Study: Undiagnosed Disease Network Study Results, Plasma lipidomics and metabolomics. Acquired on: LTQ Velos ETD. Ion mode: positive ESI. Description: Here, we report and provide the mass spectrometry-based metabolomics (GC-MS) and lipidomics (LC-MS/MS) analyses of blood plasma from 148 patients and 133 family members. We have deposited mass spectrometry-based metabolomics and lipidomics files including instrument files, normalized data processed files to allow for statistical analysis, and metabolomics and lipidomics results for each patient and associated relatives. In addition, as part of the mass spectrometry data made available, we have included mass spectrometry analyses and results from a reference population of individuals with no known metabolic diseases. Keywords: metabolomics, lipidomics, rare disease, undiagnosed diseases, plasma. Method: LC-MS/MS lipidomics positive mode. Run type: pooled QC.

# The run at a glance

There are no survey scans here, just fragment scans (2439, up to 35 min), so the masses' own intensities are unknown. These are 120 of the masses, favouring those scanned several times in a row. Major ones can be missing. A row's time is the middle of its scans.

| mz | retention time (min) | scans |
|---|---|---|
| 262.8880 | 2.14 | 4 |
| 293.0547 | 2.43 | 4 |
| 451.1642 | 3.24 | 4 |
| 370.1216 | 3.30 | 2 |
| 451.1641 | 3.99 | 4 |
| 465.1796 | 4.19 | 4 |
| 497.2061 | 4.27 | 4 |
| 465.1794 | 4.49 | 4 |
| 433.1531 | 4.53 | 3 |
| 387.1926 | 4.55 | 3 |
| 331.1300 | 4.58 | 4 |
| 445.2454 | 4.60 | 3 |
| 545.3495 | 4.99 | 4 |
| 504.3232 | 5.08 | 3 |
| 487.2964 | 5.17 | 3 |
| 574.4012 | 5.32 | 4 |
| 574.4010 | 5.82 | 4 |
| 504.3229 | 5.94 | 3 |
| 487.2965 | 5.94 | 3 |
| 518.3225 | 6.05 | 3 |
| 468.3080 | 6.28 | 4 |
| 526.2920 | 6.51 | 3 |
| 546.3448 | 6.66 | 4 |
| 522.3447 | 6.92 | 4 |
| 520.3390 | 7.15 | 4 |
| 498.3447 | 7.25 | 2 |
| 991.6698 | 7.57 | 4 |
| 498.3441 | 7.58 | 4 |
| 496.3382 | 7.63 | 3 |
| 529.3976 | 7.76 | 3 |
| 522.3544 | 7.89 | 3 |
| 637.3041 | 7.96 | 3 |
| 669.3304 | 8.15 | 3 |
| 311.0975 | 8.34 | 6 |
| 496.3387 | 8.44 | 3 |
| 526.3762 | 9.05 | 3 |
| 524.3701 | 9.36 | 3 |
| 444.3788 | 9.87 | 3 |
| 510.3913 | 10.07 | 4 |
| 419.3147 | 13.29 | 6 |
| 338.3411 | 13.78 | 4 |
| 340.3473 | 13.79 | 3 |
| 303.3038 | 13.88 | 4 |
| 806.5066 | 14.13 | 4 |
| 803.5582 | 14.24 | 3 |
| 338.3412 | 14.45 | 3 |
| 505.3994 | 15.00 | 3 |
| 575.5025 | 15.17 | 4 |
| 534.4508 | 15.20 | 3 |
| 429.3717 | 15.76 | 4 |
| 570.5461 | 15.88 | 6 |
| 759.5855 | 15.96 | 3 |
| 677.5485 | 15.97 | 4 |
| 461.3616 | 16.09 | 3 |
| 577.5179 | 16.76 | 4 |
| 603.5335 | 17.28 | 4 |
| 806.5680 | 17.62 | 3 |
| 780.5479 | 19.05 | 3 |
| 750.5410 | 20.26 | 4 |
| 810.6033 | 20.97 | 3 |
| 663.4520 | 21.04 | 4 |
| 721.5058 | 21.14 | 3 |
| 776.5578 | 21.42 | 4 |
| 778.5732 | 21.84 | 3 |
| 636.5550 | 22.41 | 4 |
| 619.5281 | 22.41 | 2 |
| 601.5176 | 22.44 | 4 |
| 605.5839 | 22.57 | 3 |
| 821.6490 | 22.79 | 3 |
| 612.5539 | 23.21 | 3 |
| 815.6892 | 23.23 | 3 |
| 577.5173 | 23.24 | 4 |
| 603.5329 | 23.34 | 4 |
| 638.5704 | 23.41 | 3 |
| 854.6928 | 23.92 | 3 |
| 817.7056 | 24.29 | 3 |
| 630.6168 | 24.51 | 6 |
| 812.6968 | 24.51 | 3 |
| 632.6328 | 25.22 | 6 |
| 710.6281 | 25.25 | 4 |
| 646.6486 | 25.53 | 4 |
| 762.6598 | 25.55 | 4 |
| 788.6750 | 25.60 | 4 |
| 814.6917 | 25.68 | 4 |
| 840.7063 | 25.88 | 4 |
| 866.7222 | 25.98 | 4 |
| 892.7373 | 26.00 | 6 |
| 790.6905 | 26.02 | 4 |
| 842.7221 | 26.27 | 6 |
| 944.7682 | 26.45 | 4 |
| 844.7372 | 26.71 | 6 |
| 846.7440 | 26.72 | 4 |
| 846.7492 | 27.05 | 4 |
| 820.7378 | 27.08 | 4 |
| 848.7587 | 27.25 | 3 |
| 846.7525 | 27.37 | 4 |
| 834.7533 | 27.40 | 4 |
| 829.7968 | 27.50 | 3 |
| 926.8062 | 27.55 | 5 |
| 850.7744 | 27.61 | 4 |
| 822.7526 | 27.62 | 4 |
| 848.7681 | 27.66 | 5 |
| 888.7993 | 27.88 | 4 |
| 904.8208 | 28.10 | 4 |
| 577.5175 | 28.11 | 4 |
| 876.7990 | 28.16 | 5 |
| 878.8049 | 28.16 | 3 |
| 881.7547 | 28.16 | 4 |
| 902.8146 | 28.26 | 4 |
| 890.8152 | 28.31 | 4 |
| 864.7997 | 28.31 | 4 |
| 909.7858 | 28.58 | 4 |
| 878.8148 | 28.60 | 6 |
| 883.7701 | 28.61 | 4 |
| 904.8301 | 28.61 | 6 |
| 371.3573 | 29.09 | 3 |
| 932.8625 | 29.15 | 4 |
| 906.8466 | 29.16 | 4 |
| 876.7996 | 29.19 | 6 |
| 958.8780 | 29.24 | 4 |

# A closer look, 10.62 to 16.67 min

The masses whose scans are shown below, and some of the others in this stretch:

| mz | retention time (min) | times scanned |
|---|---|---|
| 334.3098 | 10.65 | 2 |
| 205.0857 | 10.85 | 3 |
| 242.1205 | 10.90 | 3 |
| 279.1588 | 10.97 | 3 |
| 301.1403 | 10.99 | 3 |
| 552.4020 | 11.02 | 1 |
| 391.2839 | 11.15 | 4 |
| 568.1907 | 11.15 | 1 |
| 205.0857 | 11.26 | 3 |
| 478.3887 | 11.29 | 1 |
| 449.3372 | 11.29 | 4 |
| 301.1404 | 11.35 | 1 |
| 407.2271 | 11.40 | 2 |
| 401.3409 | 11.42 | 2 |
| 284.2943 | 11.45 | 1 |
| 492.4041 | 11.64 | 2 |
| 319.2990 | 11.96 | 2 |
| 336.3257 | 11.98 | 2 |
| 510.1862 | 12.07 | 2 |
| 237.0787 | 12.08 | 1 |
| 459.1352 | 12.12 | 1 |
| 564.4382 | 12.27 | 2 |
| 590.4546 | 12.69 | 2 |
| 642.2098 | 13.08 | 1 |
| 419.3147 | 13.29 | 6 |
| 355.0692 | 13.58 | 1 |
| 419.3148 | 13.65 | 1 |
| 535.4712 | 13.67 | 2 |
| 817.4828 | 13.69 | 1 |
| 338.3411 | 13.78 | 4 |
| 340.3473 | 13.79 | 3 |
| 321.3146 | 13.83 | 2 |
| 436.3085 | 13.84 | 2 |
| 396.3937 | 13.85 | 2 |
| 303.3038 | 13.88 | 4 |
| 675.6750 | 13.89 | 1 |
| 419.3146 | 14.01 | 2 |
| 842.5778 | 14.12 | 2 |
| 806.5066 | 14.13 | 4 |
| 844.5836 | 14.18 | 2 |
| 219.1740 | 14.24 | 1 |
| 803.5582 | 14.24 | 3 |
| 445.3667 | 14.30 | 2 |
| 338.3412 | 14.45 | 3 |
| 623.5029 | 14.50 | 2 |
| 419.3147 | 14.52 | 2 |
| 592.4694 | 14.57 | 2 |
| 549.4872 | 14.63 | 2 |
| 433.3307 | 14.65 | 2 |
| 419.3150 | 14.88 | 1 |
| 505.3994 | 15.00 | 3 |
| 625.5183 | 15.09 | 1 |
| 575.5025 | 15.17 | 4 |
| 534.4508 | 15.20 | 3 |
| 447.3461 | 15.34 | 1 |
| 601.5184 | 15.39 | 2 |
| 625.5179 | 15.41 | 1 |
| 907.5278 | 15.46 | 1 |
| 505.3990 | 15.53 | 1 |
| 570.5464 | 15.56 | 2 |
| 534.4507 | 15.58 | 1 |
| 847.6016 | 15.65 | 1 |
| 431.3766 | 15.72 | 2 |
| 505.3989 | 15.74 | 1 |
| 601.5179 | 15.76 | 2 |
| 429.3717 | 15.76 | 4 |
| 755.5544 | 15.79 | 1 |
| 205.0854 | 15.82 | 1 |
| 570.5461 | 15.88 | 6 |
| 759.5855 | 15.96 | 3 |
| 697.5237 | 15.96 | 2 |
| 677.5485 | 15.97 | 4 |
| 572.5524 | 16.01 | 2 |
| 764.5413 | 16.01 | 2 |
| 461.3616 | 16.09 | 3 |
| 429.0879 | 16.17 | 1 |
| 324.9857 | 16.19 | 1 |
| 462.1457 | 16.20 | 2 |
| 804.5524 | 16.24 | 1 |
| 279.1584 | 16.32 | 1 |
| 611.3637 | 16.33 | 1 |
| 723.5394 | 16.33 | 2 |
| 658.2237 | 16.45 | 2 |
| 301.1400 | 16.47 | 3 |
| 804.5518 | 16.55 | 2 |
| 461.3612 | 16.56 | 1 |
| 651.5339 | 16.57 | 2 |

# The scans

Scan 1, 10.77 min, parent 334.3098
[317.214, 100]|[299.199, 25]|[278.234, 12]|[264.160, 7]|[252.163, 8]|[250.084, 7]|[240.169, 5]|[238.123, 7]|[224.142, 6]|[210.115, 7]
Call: Best ion formula, uncertain: C22H40NO+. Some main peaks are unassigned, so the spectrum may be mixed.

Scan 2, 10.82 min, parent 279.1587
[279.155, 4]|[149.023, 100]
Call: C16H23O4+; most likely C16H22O4 as [M+H]+. No structure assigned.
Fragment ions:
m/z 149.023 C8H5O3+
Structure candidates for C16H22O4 [M+H]+, most likely first:
Dibutyl phthalate, CCCCOC(=O)c1ccccc1C(=O)OCCCC, p=32%
Octyl hydrogen phthalate, CCCCCCCCOC(=O)c1ccccc1C(=O)O, p=6%
Diisobutyl phthalate, CC(C)COC(=O)c1ccccc1C(=O)OCC(C)C, p=5%
other, p=57%

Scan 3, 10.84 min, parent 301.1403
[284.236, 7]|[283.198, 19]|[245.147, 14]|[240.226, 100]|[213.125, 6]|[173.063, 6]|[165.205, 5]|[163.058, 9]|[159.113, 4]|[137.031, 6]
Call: Best ion formula, uncertain: C16H22NaO4+. A better scan would help confirm this.

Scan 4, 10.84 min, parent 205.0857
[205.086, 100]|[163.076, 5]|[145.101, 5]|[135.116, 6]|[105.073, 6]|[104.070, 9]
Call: Best ion formula, uncertain: C12H13O3+. A better scan would help confirm this.

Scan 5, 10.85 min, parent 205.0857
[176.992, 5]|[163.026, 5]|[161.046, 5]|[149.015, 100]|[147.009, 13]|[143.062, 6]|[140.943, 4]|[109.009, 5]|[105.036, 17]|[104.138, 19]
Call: Best ion formula, uncertain: C12H13O3+. A better scan would help confirm this. Some main peaks are unassigned, so the spectrum may be mixed.

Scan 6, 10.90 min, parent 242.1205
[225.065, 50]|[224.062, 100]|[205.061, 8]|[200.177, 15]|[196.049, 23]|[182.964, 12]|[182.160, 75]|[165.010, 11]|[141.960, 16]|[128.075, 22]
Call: Best ion formula, uncertain: C12H20NO2S+. A better scan would help confirm this. Some main peaks are unassigned, so the spectrum may be mixed.

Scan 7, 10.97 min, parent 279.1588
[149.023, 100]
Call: C16H23O4+; most likely C16H22O4 as [M+H]+. No structure assigned. Likely class: Benzene and substituted derivatives.
Fragment ions:
m/z 149.023 C8H5O3+
Structure candidates for C16H22O4 [M+H]+, most likely first:
Dibutyl phthalate, CCCCOC(=O)c1ccccc1C(=O)OCCCC, p=28%
Diisobutyl phthalate, CC(C)COC(=O)c1ccccc1C(=O)OCC(C)C, p=7%
Octyl hydrogen phthalate, CCCCCCCCOC(=O)c1ccccc1C(=O)O, p=5%
MEHP, CCCCC(CC)COC(=O)c1ccccc1C(=O)O, p=5%
other, p=55%

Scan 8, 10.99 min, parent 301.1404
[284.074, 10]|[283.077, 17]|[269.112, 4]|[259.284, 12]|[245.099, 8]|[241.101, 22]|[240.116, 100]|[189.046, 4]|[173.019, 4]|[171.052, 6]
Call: Best ion formula, uncertain: C16H22NaO4+. A better scan would help confirm this.

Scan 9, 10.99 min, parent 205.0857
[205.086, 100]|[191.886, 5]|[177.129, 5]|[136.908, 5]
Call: Best ion formula, uncertain: C12H13O3+. A better scan would help confirm this.

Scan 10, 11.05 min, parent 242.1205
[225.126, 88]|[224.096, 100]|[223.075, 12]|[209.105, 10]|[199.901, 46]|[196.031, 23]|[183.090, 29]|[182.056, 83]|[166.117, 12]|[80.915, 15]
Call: Best ion formula, uncertain: C12H20NO2S+. A better scan would help confirm this. Some main peaks are unassigned, so the spectrum may be mixed.

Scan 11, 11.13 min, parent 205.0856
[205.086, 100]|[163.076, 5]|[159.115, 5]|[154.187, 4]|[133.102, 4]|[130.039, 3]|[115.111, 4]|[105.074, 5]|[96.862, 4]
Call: Ion formula C12H13O3+; adduct and structure open. A better scan would help confirm this.

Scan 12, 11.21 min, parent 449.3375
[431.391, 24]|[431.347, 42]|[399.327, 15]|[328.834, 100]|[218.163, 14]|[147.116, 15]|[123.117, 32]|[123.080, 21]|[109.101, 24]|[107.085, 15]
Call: Best ion formula, uncertain: C26H45N2O4+. A better scan would help confirm this.

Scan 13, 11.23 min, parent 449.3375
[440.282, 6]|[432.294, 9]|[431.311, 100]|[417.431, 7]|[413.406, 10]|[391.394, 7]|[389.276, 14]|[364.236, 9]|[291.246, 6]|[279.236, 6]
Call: Best ion formula, uncertain: C26H45N2O4+. A better scan would help confirm this. Some main peaks are unassigned, so the spectrum may be mixed.

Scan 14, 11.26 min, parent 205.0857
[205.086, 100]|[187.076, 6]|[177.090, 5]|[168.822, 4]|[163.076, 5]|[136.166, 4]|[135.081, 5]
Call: C12H13O3+; most likely C12H12O3 as [M+H]+. No structure assigned.
Fragment ions:
m/z 205.086 precursor
m/z 187.076 C12H11O2+ (H2O lost)
m/z 177.090 C11H13O2+ (CO lost)
m/z 163.076 C10H11O2+ (C2H2O lost)
m/z 135.081 C9H11O+ (C3H2O2 lost)
Structure candidates, most likely first:
7,8-dihydroxy-3,5,7-trimethyl-8H-isochromen-6-one, CC1=CC2=C(C)C(=O)C(C)(O)C(O)C2=CO1 as [M+H-H2O]+, p=6%
1-(6-methoxy-2H-chromen-3-yl)ethanone, COc1ccc2c(c1)C=C(C(C)=O)CO2 as [M+H]+, p=5%
1-(5-methoxy-7-methyl-1-benzofuran-3-yl)ethanone, COc1cc(C)c2occ(C(C)=O)c2c1 as [M+H]+, p=3%
other, p=86%

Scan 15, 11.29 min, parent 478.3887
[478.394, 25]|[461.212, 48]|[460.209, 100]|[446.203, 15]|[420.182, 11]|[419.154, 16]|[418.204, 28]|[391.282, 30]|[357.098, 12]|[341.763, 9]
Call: Best ion formula, uncertain: C29H52NO4+. A better scan would help confirm this. Some main peaks are unassigned, so the spectrum may be mixed.

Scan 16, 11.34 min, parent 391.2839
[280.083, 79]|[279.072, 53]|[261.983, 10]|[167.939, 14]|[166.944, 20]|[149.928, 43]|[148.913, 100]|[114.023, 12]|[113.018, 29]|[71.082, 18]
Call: Ion formula C24H39O4+; adduct and structure open. A better scan would help confirm this. Some main peaks are unassigned, so the spectrum may be mixed.

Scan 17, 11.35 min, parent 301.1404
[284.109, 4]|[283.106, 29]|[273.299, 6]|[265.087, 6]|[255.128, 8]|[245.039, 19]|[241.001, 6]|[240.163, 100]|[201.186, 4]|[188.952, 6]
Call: Ion formula C16H22NaO4+; adduct and structure open. Another ion of the same compound would help confirm this.

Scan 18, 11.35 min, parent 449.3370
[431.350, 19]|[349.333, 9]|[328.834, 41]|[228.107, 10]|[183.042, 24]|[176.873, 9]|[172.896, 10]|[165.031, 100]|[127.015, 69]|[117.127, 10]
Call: Best ion formula, uncertain: C26H45N2O4+. A better scan would help confirm this. Some main peaks are unassigned, so the spectrum may be mixed.

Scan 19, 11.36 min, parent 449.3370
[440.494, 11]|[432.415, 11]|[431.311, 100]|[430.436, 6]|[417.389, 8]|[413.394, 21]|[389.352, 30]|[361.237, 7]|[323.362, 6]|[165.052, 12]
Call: Best ion formula, uncertain: C26H45N2O4+. A better scan would help confirm this. Some main peaks are unassigned, so the spectrum may be mixed.

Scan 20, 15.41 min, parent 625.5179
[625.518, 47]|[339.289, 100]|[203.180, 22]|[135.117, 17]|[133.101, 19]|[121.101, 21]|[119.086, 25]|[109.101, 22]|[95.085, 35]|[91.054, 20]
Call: Ion formula C41H69O4+; adduct and structure open.
Fragment ions:
m/z 625.518 precursor
m/z 339.289 C21H39O3+
m/z 203.180 C15H23+
m/z 135.117 C10H15+
m/z 133.101 C10H13+
m/z 121.101 C9H13+
m/z 119.086 C9H11+
m/z 109.101 C8H13+
m/z 95.085 C7H11+
m/z 91.054 C7H7+

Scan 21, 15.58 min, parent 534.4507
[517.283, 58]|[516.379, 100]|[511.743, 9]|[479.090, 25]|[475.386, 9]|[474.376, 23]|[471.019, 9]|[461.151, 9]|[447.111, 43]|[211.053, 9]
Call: Best ion formula, uncertain: C33H60NO4+. A better scan would help confirm this. Some main peaks are unassigned, so the spectrum may be mixed.

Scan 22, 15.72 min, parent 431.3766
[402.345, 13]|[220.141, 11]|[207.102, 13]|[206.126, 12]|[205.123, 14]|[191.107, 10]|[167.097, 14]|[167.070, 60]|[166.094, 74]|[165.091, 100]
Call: Small ions: 167.070 C9H11O3+, 165.091 C10H13O2+. Formula: undetermined. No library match.

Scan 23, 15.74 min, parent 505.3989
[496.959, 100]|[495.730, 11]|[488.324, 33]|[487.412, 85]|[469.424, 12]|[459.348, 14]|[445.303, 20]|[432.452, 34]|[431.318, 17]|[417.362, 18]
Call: Best ion formula, uncertain: C30H53N2O4+. A better scan would help confirm this. Some main peaks are unassigned, so the spectrum may be mixed.

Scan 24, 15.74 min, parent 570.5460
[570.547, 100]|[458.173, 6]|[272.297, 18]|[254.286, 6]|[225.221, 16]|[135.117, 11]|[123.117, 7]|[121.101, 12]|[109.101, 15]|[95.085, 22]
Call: Small ions: 135.117 C10H15+, 123.117 C9H15+, 121.101 C9H13+, 109.101 C8H13+, 95.085 C7H11+. Formula: undetermined. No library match.

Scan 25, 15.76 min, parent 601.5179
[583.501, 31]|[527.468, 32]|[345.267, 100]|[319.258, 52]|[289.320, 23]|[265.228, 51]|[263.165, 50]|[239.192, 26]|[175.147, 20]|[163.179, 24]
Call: Best ion formula, uncertain: C39H69O4+. Some main peaks are unassigned, so the spectrum may be mixed.

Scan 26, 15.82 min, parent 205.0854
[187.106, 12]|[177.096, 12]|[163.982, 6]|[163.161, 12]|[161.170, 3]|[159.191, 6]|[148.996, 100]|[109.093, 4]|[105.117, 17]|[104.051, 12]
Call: Best ion formula, uncertain: C12H13O3+. A better scan would help confirm this. Some main peaks are unassigned, so the spectrum may be mixed.

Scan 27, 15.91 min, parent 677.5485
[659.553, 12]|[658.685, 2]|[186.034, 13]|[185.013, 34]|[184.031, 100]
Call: Best ion formula, uncertain: C37H76N2O6P+. The selected precursor is its M+2 isotope peak.

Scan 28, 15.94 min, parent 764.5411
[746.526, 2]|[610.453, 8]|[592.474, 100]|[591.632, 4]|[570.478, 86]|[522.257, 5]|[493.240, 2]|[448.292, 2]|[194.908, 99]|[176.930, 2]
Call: Best ion formula, uncertain: C40H79NO10P+. A better scan would help confirm this.

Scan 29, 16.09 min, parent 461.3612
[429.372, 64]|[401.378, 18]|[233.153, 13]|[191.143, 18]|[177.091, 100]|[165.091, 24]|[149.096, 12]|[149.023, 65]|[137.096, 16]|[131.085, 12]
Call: Best ion formula, uncertain: C29H49O4+.
Fragment ions:
m/z 233.153 C15H21O2+
m/z 191.143 C13H19O+
m/z 177.091 C11H13O2+
m/z 165.091 C10H13O2+
m/z 149.096 C10H13O+
m/z 149.023 C8H5O3+
m/z 137.096 C9H13O+
m/z 131.085 C10H11+

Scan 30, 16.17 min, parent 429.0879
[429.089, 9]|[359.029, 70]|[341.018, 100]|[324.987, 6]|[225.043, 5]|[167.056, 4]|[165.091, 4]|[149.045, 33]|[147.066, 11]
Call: Likely siloxane background ion.

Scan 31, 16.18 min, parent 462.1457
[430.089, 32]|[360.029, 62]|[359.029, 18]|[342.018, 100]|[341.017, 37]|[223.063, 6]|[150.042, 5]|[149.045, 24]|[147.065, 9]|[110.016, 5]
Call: Small ions: 149.045 C5H9O5+, 147.065 C6H11O4+. Formula: undetermined. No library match.

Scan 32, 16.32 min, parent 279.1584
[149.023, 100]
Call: C16H23O4+; most likely C16H22O4 as [M+H]+. No structure assigned.
Fragment ions:
m/z 149.023 C8H5O3+
Structure candidates for C16H22O4 [M+H]+, most likely first:
Dibutyl phthalate, CCCCOC(=O)c1ccccc1C(=O)OCCCC, p=30%
Diisobutyl phthalate, CC(C)COC(=O)c1ccccc1C(=O)OCC(C)C, p=8%
Octyl hydrogen phthalate, CCCCCCCCOC(=O)c1ccccc1C(=O)O, p=7%
other, p=55%

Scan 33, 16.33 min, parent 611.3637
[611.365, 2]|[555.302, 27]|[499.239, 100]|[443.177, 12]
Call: Best ion formula, uncertain: C40H52O3P+.
Fragment ions:
m/z 611.365 precursor
m/z 555.302 C36H44O3P+ (C4H8 lost)
m/z 499.239 C32H36O3P+
m/z 443.177 C28H28O3P+
Structure candidates for C40H51O3P [M+H]+, most likely first:
CC(C)(C)c1ccc(OP(Oc2ccc(-c3ccccc3)cc2)Oc2ccc(C(C)(C)C)cc2C(C)(C)C)c(C(C)(C)C)c1 (in silico), p=10%
other, p=90%

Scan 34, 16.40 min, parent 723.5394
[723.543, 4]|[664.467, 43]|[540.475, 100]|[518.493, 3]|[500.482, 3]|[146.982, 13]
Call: Tentatively the lipid SM 34:2;O2 (C39H77N2O6P, [M+Na]+).
Fragment ions:
m/z 723.543 precursor
m/z 664.467 C36H68NNaO6P+ (C3H9N lost)
m/z 540.475 C34H63NNaO2+
m/z 146.982 C2H5NaO4P+

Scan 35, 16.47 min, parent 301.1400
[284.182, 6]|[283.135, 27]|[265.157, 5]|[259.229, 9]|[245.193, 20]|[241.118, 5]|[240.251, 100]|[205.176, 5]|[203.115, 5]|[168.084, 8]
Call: Best ion formula, uncertain: C16H22NaO4+. A better scan would help confirm this.

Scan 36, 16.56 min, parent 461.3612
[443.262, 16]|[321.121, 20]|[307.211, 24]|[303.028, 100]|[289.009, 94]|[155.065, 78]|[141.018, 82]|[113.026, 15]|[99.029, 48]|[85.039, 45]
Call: Best ion formula, uncertain: C29H49O4+. A better scan would help confirm this. Some main peaks are unassigned, so the spectrum may be mixed.

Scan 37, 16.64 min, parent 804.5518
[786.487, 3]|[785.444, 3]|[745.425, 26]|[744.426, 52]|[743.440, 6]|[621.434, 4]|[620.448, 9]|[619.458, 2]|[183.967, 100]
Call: Ion formula C46H79NO8P+; adduct and structure open. A better scan would help confirm this. Some main peaks are unassigned, so the spectrum may be mixed.

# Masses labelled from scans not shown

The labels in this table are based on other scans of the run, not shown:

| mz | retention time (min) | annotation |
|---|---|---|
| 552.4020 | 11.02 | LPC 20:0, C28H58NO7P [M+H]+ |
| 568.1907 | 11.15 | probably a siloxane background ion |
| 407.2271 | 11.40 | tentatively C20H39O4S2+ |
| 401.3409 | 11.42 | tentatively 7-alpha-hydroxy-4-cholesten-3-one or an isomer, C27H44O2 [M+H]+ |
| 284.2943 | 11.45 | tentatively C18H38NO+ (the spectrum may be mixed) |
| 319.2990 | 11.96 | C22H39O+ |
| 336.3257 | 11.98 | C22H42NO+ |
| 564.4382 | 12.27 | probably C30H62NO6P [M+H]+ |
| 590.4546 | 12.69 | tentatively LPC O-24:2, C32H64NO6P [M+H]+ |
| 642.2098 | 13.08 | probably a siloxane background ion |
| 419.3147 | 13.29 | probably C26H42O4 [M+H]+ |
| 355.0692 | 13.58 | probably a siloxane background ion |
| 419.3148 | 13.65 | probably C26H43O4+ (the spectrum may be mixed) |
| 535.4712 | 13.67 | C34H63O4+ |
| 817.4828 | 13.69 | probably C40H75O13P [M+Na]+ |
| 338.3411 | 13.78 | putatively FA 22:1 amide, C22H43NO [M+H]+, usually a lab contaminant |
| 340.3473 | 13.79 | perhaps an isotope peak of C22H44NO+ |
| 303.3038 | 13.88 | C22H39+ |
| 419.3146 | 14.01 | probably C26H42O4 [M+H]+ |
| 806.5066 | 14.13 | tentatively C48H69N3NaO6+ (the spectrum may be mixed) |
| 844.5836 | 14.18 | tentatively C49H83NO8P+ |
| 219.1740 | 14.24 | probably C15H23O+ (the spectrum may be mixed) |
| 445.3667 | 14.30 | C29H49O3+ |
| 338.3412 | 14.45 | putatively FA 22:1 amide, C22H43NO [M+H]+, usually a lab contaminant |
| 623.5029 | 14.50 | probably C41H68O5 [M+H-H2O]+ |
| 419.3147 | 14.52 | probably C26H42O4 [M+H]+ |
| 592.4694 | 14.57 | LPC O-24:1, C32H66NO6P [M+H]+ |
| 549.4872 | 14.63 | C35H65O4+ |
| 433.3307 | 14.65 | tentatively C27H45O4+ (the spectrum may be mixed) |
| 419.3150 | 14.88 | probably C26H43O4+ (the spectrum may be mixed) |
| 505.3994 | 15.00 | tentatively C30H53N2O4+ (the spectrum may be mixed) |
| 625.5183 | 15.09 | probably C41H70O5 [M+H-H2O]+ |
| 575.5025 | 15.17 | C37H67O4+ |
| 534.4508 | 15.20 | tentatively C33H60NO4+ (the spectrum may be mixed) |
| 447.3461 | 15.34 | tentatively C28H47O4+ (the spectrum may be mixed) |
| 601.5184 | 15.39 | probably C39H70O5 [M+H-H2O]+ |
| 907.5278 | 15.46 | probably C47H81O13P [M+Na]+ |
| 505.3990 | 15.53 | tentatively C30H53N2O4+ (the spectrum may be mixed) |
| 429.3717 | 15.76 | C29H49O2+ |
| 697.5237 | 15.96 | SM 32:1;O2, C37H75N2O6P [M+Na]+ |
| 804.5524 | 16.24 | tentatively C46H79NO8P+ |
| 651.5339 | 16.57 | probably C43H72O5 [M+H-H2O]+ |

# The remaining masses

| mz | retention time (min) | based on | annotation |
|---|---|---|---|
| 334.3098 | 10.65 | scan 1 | tentatively C22H40NO+ (the spectrum may be mixed) |
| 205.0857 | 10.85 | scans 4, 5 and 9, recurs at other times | tentatively C12H13O3+ (perhaps background, or a peak's tail) |
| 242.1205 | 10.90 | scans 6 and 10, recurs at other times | tentatively C12H20NO2S+ (the spectrum may be mixed) (perhaps background, or a peak's tail) |
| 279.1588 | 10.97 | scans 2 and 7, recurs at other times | probably C16H22O4 [M+H]+ (perhaps background, or a peak's tail) |
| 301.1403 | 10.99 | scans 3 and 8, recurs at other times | tentatively C16H22NaO4+ (perhaps background, or a peak's tail) |
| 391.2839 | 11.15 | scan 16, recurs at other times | probably C24H39O4+ (the spectrum may be mixed) (perhaps background, or a peak's tail) |
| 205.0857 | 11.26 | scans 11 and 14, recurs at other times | probably C12H12O3 [M+H]+ (perhaps background, or a peak's tail) |
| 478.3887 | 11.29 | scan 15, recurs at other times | tentatively C29H52NO4+ (the spectrum may be mixed) (perhaps background, or a peak's tail) |
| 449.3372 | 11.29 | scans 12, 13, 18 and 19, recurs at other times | tentatively C26H45N2O4+ (perhaps background, or a peak's tail) |
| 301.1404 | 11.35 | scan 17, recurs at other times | probably C16H22NaO4+ (perhaps background, or a peak's tail) |
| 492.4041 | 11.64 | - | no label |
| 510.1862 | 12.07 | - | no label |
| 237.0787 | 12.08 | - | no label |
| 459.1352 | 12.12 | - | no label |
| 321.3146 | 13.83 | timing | probably [M+H-NH3]+ of the molecule that gives 338.3411 (putatively FA 22:1 amide), usually a lab contaminant |
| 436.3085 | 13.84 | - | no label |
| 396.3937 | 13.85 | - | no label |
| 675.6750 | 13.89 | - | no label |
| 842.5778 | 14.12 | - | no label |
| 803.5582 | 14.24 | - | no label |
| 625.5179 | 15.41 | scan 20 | C41H69O4+ |
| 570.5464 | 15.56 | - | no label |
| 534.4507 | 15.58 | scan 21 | tentatively C33H60NO4+ (the spectrum may be mixed) |
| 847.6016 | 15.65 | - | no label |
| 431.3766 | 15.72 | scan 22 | no label |
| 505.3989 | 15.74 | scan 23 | tentatively C30H53N2O4+ (the spectrum may be mixed) |
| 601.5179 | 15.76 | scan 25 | tentatively C39H69O4+ (the spectrum may be mixed) |
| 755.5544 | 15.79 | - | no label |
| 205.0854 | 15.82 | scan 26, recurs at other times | tentatively C12H13O3+ (the spectrum may be mixed) (perhaps background, or a peak's tail) |
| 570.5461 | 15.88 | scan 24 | no label |
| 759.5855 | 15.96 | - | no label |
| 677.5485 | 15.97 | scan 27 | perhaps an isotope peak of C37H76N2O6P+ |
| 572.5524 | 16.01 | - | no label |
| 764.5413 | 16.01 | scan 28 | tentatively C40H79NO10P+ |
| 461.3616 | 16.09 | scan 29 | tentatively C29H49O4+ |
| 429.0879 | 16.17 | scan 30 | probably a siloxane background ion |
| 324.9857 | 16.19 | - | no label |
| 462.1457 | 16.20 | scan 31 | no label |
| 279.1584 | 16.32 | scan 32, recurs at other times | probably C16H22O4 [M+H]+ (perhaps background, or a peak's tail) |
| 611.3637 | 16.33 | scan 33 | tentatively C40H52O3P+ |
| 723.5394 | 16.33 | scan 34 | tentatively SM 34:2;O2, C39H77N2O6P [M+Na]+ |
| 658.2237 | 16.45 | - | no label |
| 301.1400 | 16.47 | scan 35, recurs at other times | tentatively C16H22NaO4+ (perhaps background, or a peak's tail) |
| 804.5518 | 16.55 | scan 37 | probably C46H79NO8P+ (the spectrum may be mixed) |
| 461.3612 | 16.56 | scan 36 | tentatively C29H49O4+ (the spectrum may be mixed) |

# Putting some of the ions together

- At 13.78 min, 2 masses probably come from one molecule, putatively FA 22:1 amide (C22H43NO), usually a lab contaminant: 338.3411 [M+H]+ and 321.3146 [M+H-NH3]+.